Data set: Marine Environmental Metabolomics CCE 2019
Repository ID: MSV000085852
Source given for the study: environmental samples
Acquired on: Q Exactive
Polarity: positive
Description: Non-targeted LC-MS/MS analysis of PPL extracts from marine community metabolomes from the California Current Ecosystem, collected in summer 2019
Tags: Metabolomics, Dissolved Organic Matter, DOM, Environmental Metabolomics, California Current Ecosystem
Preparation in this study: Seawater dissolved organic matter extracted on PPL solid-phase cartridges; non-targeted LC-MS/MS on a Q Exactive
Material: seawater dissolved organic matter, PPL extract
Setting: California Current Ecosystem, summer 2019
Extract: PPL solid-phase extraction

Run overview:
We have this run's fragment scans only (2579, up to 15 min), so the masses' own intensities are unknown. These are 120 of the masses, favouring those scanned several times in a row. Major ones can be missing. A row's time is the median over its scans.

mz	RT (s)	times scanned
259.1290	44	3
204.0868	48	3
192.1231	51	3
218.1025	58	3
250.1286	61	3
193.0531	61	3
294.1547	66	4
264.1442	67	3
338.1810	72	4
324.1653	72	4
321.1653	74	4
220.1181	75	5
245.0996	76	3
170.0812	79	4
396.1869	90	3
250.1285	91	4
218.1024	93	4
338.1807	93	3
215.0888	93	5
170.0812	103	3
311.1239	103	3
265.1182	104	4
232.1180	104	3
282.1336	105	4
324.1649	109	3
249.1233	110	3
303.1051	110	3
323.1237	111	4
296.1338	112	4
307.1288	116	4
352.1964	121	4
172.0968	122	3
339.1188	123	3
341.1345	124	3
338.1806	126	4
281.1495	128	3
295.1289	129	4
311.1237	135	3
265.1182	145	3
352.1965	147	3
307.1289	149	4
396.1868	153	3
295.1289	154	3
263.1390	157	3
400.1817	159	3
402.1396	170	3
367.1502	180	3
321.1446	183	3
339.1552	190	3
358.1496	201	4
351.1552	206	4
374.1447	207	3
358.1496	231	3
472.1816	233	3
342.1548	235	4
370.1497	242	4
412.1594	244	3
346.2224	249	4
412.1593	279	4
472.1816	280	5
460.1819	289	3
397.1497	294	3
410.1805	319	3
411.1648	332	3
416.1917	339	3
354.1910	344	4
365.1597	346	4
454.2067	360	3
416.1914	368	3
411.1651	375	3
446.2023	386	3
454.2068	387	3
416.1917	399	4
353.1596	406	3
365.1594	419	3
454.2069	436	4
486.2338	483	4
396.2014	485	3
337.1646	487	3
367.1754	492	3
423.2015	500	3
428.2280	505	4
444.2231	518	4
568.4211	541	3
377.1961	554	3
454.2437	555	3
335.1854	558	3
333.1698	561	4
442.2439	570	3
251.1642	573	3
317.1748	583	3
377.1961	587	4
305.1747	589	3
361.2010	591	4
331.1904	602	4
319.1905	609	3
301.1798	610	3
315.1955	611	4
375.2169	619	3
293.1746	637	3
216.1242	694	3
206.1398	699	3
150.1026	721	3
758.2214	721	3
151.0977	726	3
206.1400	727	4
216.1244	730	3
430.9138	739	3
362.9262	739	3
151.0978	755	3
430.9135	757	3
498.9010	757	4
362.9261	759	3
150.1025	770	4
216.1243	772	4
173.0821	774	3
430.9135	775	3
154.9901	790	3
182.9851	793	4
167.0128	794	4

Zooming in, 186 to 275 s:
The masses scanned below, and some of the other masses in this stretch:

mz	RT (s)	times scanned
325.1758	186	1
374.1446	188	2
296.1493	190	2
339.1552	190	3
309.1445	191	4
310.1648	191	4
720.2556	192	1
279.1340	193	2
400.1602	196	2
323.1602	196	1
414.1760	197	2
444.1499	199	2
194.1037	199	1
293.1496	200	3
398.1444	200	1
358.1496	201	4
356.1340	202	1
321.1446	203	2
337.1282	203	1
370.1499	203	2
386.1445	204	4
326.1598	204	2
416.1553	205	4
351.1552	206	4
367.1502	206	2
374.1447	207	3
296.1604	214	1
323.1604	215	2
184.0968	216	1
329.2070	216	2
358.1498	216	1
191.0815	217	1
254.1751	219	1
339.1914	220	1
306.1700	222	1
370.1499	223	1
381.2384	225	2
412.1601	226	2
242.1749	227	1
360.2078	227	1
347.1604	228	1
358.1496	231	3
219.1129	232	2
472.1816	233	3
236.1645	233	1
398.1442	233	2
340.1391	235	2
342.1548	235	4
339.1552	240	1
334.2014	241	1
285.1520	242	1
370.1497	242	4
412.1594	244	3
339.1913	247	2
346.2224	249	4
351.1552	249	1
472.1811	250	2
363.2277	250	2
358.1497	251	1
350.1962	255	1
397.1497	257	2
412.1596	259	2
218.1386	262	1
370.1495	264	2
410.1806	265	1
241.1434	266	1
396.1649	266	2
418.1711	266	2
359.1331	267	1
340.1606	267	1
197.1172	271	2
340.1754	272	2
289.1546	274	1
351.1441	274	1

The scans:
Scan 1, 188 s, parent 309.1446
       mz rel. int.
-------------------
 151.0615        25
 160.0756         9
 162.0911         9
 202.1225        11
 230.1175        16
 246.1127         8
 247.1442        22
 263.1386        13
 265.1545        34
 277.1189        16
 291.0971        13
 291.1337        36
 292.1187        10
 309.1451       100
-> Ion formula C15H21N2O5+; adduct and structure open. Estimated probability 1.00.
Assigned peaks:
  309.1451 = C15H21N2O5+ precursor
  292.1187 = C15H18NO5+ (loss of NH3)
  291.1337 = C15H19N2O4+ (loss of H2O)
  277.1189 = C14H17N2O4+ (loss of CH4O)
  265.1545 = C14H21N2O3+ (loss of CO2)
  247.1442 = C14H19N2O2+ (loss of CH2O3)
  246.1127 = C14H16NO3+ (loss of CH5NO2)
  230.1175 = C14H16NO2+ (loss of CH5NO3)
  202.1225 = C13H16NO+
  162.0911 = C10H12NO+
  160.0756 = C10H10NO+

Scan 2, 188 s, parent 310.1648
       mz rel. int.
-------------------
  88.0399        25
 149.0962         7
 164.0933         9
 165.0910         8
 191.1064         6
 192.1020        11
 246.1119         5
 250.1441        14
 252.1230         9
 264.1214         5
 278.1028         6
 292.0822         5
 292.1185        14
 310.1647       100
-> Ion formula C16H24NO5+; adduct and structure open. Estimated probability 1.00.
Assigned peaks:
  310.1647 = C16H24NO5+ precursor
  252.1230 = C13H18NO4+ (loss of C3H6O)
  250.1441 = C14H20NO3+ (loss of C2H4O2)
  192.1020 = C11H14NO2+
  191.1064 = C12H15O2+
  165.0910 = C10H13O2+
  149.0962 = C10H13O+
  88.0399 = C3H6NO2+

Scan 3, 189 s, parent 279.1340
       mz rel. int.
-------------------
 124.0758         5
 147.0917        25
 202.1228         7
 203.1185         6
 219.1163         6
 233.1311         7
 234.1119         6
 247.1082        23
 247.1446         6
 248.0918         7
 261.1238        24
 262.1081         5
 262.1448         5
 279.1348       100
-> Ion formula C14H19N2O4+; adduct and structure open. Estimated probability 0.95.
Assigned peaks:
  279.1348 = C14H19N2O4+ precursor
  262.1081 = C14H16NO4+ (loss of NH3)
  261.1238 = C14H17N2O3+ (loss of H2O)
  248.0918 = C13H14NO4+ (loss of CH5N)
  247.1082 = C13H15N2O3+ (loss of CH4O)
  203.1185 = C12H15N2O+ (loss of C2H4O3)
  202.1228 = C13H16NO+ (loss of CH3NO3)
  147.0917 = C9H11N2+
  124.0758 = C7H10NO+

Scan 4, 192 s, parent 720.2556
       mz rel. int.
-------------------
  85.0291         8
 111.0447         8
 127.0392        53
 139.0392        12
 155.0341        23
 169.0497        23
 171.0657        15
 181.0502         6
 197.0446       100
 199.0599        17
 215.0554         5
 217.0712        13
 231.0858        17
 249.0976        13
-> Ion C27H46NO21+, likely [M+NH4]+ of C27H42O21; structure open. Estimated probability 0.87.
Assigned peaks:
  249.0976 = C10H17O7+
  217.0712 = C9H13O6+
  215.0554 = C9H11O6+
  199.0599 = C9H11O5+
  197.0446 = C9H9O5+
  181.0502 = C9H9O4+
  171.0657 = C8H11O4+
  169.0497 = C8H9O4+
  155.0341 = C7H7O4+
  139.0392 = C7H7O3+
  127.0392 = C6H7O3+
  111.0447 = C6H7O2+
  85.0291 = C4H5O2+

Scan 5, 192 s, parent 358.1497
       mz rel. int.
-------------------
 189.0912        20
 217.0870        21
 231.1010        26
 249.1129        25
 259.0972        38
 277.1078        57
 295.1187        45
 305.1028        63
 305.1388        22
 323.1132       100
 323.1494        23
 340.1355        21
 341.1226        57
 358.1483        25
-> Ion formula C16H24NO8+; adduct and structure open. Estimated probability 1.00.
Assigned peaks:
  358.1483 = C16H24NO8+ precursor
  323.1132 = C16H19O7+ (loss of H2O + NH3)
  305.1028 = C16H17O6+ (loss of 2 H2O + NH3)
  295.1187 = C15H19O6+ (loss of CH5NO2)
  277.1078 = C15H17O5+
  259.0972 = C15H15O4+
  249.1129 = C14H17O4+
  217.0870 = C13H13O3+
  189.0912 = C12H13O2+

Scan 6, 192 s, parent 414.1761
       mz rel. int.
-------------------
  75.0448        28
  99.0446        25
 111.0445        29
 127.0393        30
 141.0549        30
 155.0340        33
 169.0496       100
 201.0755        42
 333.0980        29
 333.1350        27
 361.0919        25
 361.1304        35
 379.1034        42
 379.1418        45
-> Ion C19H28NO9+, likely [M+NH4]+ of C19H24O9; structure open. Estimated probability 0.99.
Assigned peaks:
  333.1350 = C18H21O6+
  333.0980 = C17H17O7+
  201.0755 = C9H13O5+
  169.0496 = C8H9O4+
  155.0340 = C7H7O4+
  141.0549 = C7H9O3+
  127.0393 = C6H7O3+
  111.0445 = C6H7O2+
  99.0446 = C5H7O2+
  75.0448 = C3H7O2+

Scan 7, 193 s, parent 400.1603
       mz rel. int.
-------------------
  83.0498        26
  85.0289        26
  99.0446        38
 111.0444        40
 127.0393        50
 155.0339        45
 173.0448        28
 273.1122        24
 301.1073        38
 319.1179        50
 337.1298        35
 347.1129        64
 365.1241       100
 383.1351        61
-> Ion formula C18H26NO9+; adduct and structure open. Estimated probability 1.00.
Assigned peaks:
  383.1351 = C18H23O9+ (loss of NH3)
  365.1241 = C18H21O8+ (loss of H2O + NH3)
  347.1129 = C18H19O7+ (loss of 2 H2O + NH3)
  337.1298 = C17H21O7+ (loss of CH5NO2)
  319.1179 = C17H19O6+
  301.1073 = C17H17O5+
  273.1122 = C16H17O4+
  173.0448 = C7H9O5+
  155.0339 = C7H7O4+
  127.0393 = C6H7O3+
  111.0444 = C6H7O2+
  99.0446 = C5H7O2+
  85.0289 = C4H5O2+
  83.0498 = C5H7O+

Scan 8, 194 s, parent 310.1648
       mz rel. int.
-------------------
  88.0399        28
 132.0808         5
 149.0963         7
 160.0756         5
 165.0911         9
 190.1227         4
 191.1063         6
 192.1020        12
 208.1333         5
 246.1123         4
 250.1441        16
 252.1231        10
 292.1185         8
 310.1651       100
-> Ion formula C16H24NO5+; adduct and structure open. Estimated probability 1.00.
Assigned peaks:
  310.1651 = C16H24NO5+ precursor
  252.1231 = C13H18NO4+ (loss of C3H6O)
  250.1441 = C14H20NO3+ (loss of C2H4O2)
  246.1123 = C14H16NO3+
  208.1333 = C12H18NO2+
  192.1020 = C11H14NO2+
  191.1063 = C12H15O2+
  190.1227 = C12H16NO+
  165.0911 = C10H13O2+
  160.0756 = C10H10NO+
  149.0963 = C10H13O+
  132.0808 = C9H10N+
  88.0399 = C3H6NO2+

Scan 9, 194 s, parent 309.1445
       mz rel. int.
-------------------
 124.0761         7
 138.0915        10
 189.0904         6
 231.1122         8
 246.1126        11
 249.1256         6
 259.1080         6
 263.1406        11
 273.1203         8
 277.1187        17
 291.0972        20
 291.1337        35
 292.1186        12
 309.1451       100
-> Ion formula C15H21N2O5+; adduct and structure open. Estimated probability 0.99.
Assigned peaks:
  309.1451 = C15H21N2O5+ precursor
  292.1186 = C15H18NO5+ (loss of NH3)
  291.1337 = C15H19N2O4+ (loss of H2O)
  277.1187 = C14H17N2O4+ (loss of CH4O)
  263.1406 = C14H19N2O3+ (loss of CH2O2)
  259.1080 = C14H15N2O3+
  246.1126 = C14H16NO3+ (loss of CH5NO2)
  138.0915 = C8H12NO+
  124.0761 = C7H10NO+

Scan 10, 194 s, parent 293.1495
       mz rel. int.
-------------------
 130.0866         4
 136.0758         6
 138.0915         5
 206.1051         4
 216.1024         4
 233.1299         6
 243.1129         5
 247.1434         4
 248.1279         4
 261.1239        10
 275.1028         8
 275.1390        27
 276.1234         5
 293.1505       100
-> Ion formula C15H21N2O4+; adduct and structure open. Estimated probability 1.00.
Assigned peaks:
  293.1505 = C15H21N2O4+ precursor
  276.1234 = C15H18NO4+ (loss of NH3)
  275.1390 = C15H19N2O3+ (loss of H2O)
  261.1239 = C14H17N2O3+ (loss of CH4O)
  248.1279 = C14H18NO3+ (loss of CH3NO)
  243.1129 = C14H15N2O2+
  233.1299 = C13H17N2O2+ (loss of C2H4O2)
  216.1024 = C13H14NO2+ (loss of C2H7NO2)
  206.1051 = C11H14N2O2+•
  138.0915 = C8H12NO+
  136.0758 = C8H10NO+
  130.0866 = C6H12NO2+

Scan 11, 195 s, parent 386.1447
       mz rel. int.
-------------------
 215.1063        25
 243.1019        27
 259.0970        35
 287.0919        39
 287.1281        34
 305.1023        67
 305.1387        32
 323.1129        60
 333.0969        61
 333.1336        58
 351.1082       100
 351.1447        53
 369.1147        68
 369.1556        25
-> Ion C17H24NO9+, likely [M+NH4]+ of C17H20O9; structure open. Estimated probability 0.95.
Assigned peaks:
  351.1082 = C17H19O8+ (loss of H2O + NH3)
  333.0969 = C17H17O7+ (loss of 2 H2O + NH3)
  323.1129 = C16H19O7+ (loss of CH5NO2)
  305.1023 = C16H17O6+
  287.0919 = C16H15O5+
  259.0970 = C15H15O4+
  243.1019 = C15H15O3+
  215.1063 = C14H15O2+

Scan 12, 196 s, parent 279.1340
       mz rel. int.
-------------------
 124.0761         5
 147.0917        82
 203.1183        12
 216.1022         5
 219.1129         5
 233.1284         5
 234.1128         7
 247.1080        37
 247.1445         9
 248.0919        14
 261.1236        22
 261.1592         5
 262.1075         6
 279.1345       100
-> Ion formula C14H19N2O4+; adduct and structure open. Estimated probability 0.95.
Assigned peaks:
  279.1345 = C14H19N2O4+ precursor
  262.1075 = C14H16NO4+ (loss of NH3)
  261.1236 = C14H17N2O3+ (loss of H2O)
  248.0919 = C13H14NO4+ (loss of CH5N)
  247.1080 = C13H15N2O3+ (loss of CH4O)
  234.1128 = C13H16NO3+ (loss of CH3NO)
  233.1284 = C13H17N2O2+ (loss of CH2O2)
  219.1129 = C12H15N2O2+ (loss of C2H4O2)
  216.1022 = C13H14NO2+ (loss of CH5NO2)
  203.1183 = C12H15N2O+ (loss of C2H4O3)
  147.0917 = C9H11N2+
  124.0761 = C7H10NO+

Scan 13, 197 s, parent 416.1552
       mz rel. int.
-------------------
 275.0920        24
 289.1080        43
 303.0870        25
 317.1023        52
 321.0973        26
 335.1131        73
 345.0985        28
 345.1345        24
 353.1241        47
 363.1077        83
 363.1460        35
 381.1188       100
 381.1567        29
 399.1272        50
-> Ion formula C18H26NO10+; adduct and structure open. Estimated probability 1.00.
Assigned peaks:
  381.1188 = C18H21O9+ (loss of H2O + NH3)
  363.1077 = C18H19O8+ (loss of 2 H2O + NH3)
  353.1241 = C17H21O8+ (loss of CH5NO2)
  345.0985 = C18H17O7+
  335.1131 = C17H19O7+
  321.0973 = C16H17O7+
  317.1023 = C17H17O6+
  303.0870 = C16H15O6+
  289.1080 = C16H17O5+
  275.0920 = C15H15O5+

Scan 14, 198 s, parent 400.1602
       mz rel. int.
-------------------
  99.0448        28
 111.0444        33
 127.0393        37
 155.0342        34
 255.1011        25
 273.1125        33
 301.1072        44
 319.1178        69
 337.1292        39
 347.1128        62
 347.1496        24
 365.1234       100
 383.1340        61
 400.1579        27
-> Ion formula C18H26NO9+; adduct and structure open. Estimated probability 1.00.
Assigned peaks:
  400.1579 = C18H26NO9+ precursor
  383.1340 = C18H23O9+ (loss of NH3)
  365.1234 = C18H21O8+ (loss of H2O + NH3)
  347.1128 = C18H19O7+ (loss of 2 H2O + NH3)
  337.1292 = C17H21O7+ (loss of CH5NO2)
  319.1178 = C17H19O6+
  301.1072 = C17H17O5+
  273.1125 = C16H17O4+
  155.0342 = C7H7O4+
  127.0393 = C6H7O3+
  111.0444 = C6H7O2+
  99.0448 = C5H7O2+

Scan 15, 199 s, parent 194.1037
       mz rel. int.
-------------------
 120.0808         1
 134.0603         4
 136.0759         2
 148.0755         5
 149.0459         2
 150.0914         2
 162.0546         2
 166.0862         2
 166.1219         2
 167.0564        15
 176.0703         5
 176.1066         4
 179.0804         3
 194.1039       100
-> Best ion formula, uncertain: C8H12N5O+.

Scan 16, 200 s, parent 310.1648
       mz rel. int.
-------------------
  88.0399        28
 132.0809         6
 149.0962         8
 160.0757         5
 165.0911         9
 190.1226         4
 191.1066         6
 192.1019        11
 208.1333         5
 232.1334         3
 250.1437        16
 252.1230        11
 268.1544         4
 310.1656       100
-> Ion formula C16H24NO5+; adduct and structure open. Estimated probability 1.00.
Assigned peaks:
  310.1656 = C16H24NO5+ precursor
  268.1544 = C14H22NO4+ (loss of C2H2O)
  252.1230 = C13H18NO4+ (loss of C3H6O)
  250.1437 = C14H20NO3+ (loss of C2H4O2)
  232.1334 = C14H18NO2+ (loss of C2H6O3)
  208.1333 = C12H18NO2+
  192.1019 = C11H14NO2+
  191.1066 = C12H15O2+
  190.1226 = C12H16NO+
  165.0911 = C10H13O2+
  160.0757 = C10H10NO+
  149.0962 = C10H13O+
  132.0809 = C9H10N+
  88.0399 = C3H6NO2+

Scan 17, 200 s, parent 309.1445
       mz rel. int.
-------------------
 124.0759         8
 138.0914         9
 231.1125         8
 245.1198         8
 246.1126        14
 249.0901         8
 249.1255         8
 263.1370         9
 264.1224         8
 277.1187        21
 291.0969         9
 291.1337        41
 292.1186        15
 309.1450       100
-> Ion formula C15H21N2O5+; adduct and structure open. Estimated probability 0.99.
Assigned peaks:
  309.1450 = C15H21N2O5+ precursor
  292.1186 = C15H18NO5+ (loss of NH3)
  291.1337 = C15H19N2O4+ (loss of H2O)
  277.1187 = C14H17N2O4+ (loss of CH4O)
  246.1126 = C14H16NO3+ (loss of CH5NO2)
  231.1125 = C13H15N2O2+ (loss of C2H6O3)
  138.0914 = C8H12NO+
  124.0759 = C7H10NO+

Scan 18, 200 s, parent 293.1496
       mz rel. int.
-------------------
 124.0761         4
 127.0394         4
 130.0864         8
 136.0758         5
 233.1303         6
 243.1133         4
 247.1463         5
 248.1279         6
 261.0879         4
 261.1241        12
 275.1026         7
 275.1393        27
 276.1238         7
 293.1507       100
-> Ion formula C15H21N2O4+; adduct and structure open. Estimated probability 1.00.
Assigned peaks:
  293.1507 = C15H21N2O4+ precursor
  276.1238 = C15H18NO4+ (loss of NH3)
  275.1393 = C15H19N2O3+ (loss of H2O)
  261.1241 = C14H17N2O3+ (loss of CH4O)
  248.1279 = C14H18NO3+ (loss of CH3NO)
  243.1133 = C14H15N2O2+
  136.0758 = C8H10NO+
  130.0864 = C6H12NO2+
  127.0394 = C6H7O3+
  124.0761 = C7H10NO+

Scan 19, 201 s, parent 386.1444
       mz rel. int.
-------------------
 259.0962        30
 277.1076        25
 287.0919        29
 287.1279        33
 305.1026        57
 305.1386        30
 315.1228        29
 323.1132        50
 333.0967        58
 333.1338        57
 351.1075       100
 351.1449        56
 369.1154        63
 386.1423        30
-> Ion C17H24NO9+, likely [M+NH4]+ of C17H20O9; structure open. Estimated probability 0.95.
Assigned peaks:
  386.1423 = C17H24NO9+ precursor
  351.1075 = C17H19O8+ (loss of H2O + NH3)
  333.0967 = C17H17O7+ (loss of 2 H2O + NH3)
  323.1132 = C16H19O7+ (loss of CH5NO2)
  305.1026 = C16H17O6+
  287.0919 = C16H15O5+
  277.1076 = C15H17O5+
  259.0962 = C15H15O4+

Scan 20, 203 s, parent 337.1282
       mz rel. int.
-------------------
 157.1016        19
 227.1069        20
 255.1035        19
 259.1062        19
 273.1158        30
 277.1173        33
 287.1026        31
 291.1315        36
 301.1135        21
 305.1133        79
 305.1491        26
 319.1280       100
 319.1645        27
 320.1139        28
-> Best ion formula, uncertain: C17H21O7+. The call may need more than this one scan.

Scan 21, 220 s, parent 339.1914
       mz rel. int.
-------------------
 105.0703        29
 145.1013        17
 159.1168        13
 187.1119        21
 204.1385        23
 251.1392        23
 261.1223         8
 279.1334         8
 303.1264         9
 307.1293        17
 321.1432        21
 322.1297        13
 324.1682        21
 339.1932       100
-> Best ion formula, uncertain: C17H27N2O5+. Estimated probability 0.65.
Assigned peaks:
  339.1932 = C17H27N2O5+ precursor
  324.1682 = C16H24N2O5+•
  251.1392 = C13H19N2O3+ (loss of C4H8O2)
  204.1385 = C13H18NO+
  187.1119 = C13H15O+
  159.1168 = C12H15+
  105.0703 = C8H9+

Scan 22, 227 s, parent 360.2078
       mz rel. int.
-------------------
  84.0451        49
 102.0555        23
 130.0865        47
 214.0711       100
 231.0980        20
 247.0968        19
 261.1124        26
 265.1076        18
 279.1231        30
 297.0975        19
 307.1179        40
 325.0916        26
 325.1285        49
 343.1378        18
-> By mass alone: 130.0865 C6H12NO2+, 102.0555 C4H8NO2+, 84.0451 C4H6NO+. Commonly read as 84.0451 (glutamate or glutamine fragment), though other structures fit.

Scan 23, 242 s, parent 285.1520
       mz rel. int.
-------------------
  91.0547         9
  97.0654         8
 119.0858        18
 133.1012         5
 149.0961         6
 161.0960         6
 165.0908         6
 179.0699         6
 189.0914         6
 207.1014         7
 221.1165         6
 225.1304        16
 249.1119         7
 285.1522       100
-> Best ion formula, uncertain: C15H25O3S+. This scan alone may not settle the call. Estimated probability 0.83.
Assigned peaks:
  285.1522 = C15H25O3S+ precursor
  225.1304 = C13H21OS+ (loss of C2H4O2)
  207.1014 = C12H15O3+
  189.0914 = C12H13O2+
  179.0699 = C10H11O3+
  165.0908 = C10H13O2+
  161.0960 = C11H13O+
  149.0961 = C10H13O+
  133.1012 = C10H13+
  119.0858 = C9H11+
  97.0654 = C6H9O+
  91.0547 = C7H7+

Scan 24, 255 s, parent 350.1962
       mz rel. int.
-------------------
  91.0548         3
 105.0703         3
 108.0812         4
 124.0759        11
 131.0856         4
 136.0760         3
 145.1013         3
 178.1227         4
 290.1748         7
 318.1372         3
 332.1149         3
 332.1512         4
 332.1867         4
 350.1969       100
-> Best ion formula, uncertain: C19H28NO5+. Estimated probability 0.87.
Assigned peaks:
  350.1969 = C19H28NO5+ precursor
  332.1867 = C19H26NO4+ (loss of H2O)
  178.1227 = C11H16NO+
  136.0760 = C8H10NO+
  131.0856 = C10H11+
  124.0759 = C7H10NO+
  108.0812 = C7H10N+
  105.0703 = C8H9+
  91.0548 = C7H7+

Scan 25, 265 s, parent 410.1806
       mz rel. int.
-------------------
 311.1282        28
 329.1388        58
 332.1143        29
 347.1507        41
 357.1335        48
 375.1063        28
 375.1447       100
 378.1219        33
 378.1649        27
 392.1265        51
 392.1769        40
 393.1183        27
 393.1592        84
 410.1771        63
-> Losses from the precursor: H2O + NH3 to 375.1447.

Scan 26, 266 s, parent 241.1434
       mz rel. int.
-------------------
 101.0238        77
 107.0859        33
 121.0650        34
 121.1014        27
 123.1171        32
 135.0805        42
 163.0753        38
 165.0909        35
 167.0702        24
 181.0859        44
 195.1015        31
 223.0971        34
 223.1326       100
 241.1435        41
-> Losses from the precursor: H2O to 223.1326, C2H6O to 195.1015. By mass alone: 135.0805 C9H11O+, 123.1171 C9H15+, 121.1014 C9H13+, 121.0650 C8H9O+, 107.0859 C8H11+, 101.0238 C4H5O3+.

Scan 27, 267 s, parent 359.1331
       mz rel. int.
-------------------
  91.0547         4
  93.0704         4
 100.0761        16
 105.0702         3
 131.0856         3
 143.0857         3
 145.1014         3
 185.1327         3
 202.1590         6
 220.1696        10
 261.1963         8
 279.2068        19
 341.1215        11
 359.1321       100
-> By mass alone: 143.0857 C11H11+, 131.0856 C10H11+, 105.0702 C8H9+, 100.0761 C5H10NO+, 93.0704 C7H9+, 91.0547 C7H7+. Commonly read as 91.0547 (benzyl or tropylium), though other structures fit.

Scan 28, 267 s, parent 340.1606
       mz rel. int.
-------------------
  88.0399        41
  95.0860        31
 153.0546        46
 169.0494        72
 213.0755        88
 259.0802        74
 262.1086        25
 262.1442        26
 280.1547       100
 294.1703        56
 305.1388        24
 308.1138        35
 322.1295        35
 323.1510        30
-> Best ion formula, uncertain: C13H26NO9+. This scan alone may not settle the call.

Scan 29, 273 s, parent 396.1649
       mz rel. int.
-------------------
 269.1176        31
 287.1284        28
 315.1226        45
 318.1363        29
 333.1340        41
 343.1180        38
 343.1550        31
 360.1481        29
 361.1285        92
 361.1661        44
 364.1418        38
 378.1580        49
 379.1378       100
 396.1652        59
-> Ion formula C19H26NO8+; adduct and structure open. Estimated probability 1.00.
Assigned peaks:
  396.1652 = C19H26NO8+ precursor
  361.1285 = C19H21O7+ (loss of H2O + NH3)
  343.1180 = C19H19O6+ (loss of 2 H2O + NH3)
  333.1340 = C18H21O6+ (loss of CH5NO2)
  315.1226 = C18H19O5+
  287.1284 = C17H19O4+
  269.1176 = C17H17O3+

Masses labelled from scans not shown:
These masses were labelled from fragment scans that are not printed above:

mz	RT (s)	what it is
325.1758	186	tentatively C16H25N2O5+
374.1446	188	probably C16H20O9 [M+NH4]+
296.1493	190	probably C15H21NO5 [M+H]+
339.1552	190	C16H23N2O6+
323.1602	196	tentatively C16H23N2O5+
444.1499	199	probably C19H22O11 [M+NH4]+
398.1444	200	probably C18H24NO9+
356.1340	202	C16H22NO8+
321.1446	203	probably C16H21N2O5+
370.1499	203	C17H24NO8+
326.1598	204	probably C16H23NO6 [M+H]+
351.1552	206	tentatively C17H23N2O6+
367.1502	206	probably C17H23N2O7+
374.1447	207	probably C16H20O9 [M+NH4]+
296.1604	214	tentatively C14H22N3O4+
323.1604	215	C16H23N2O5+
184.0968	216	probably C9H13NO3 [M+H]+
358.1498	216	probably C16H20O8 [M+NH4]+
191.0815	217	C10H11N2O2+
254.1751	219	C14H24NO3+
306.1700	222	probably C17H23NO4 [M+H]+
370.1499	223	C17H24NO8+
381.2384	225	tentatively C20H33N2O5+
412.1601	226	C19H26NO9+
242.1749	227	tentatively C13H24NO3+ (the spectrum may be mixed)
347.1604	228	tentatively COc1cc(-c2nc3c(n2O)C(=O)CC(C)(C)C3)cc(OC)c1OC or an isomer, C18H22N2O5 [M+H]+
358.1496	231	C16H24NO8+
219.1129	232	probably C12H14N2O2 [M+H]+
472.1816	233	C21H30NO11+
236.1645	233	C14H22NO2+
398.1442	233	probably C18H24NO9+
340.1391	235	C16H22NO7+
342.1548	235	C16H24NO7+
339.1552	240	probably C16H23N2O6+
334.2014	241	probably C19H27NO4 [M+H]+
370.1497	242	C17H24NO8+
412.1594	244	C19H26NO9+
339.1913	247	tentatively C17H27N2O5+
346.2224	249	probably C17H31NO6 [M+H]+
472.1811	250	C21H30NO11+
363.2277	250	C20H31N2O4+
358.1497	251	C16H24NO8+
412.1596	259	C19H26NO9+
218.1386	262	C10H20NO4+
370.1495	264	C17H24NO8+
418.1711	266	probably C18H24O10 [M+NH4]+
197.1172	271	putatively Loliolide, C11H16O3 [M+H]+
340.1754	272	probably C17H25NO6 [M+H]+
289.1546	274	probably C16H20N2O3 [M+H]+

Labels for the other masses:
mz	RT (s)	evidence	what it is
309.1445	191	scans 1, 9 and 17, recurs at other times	C15H21N2O5+ (perhaps background, or a peak's tail)
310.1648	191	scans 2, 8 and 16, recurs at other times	C16H24NO5+ (perhaps background, or a peak's tail)
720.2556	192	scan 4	probably C27H42O21 [M+NH4]+
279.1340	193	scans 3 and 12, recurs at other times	C14H19N2O4+ (perhaps background, or a peak's tail)
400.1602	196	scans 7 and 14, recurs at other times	C18H26NO9+ (perhaps background, or a peak's tail)
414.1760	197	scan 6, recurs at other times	probably C19H24O9 [M+NH4]+ (perhaps background, or a peak's tail)
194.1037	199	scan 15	tentatively C8H12N5O+
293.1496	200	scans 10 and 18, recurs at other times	C15H21N2O4+ (perhaps background, or a peak's tail)
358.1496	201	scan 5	C16H24NO8+
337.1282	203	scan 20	tentatively C17H21O7+
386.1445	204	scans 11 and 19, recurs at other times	probably C17H20O9 [M+NH4]+ (perhaps background, or a peak's tail)
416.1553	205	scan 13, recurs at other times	C18H26NO10+ (perhaps background, or a peak's tail)
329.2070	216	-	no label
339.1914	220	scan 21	tentatively C17H27N2O5+
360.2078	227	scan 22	no label
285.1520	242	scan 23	tentatively C15H25O3S+
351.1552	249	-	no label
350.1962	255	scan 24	tentatively C19H28NO5+
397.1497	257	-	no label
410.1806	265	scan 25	no label
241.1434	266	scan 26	no label
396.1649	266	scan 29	C19H26NO8+
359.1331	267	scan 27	no label
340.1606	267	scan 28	tentatively C13H26NO9+
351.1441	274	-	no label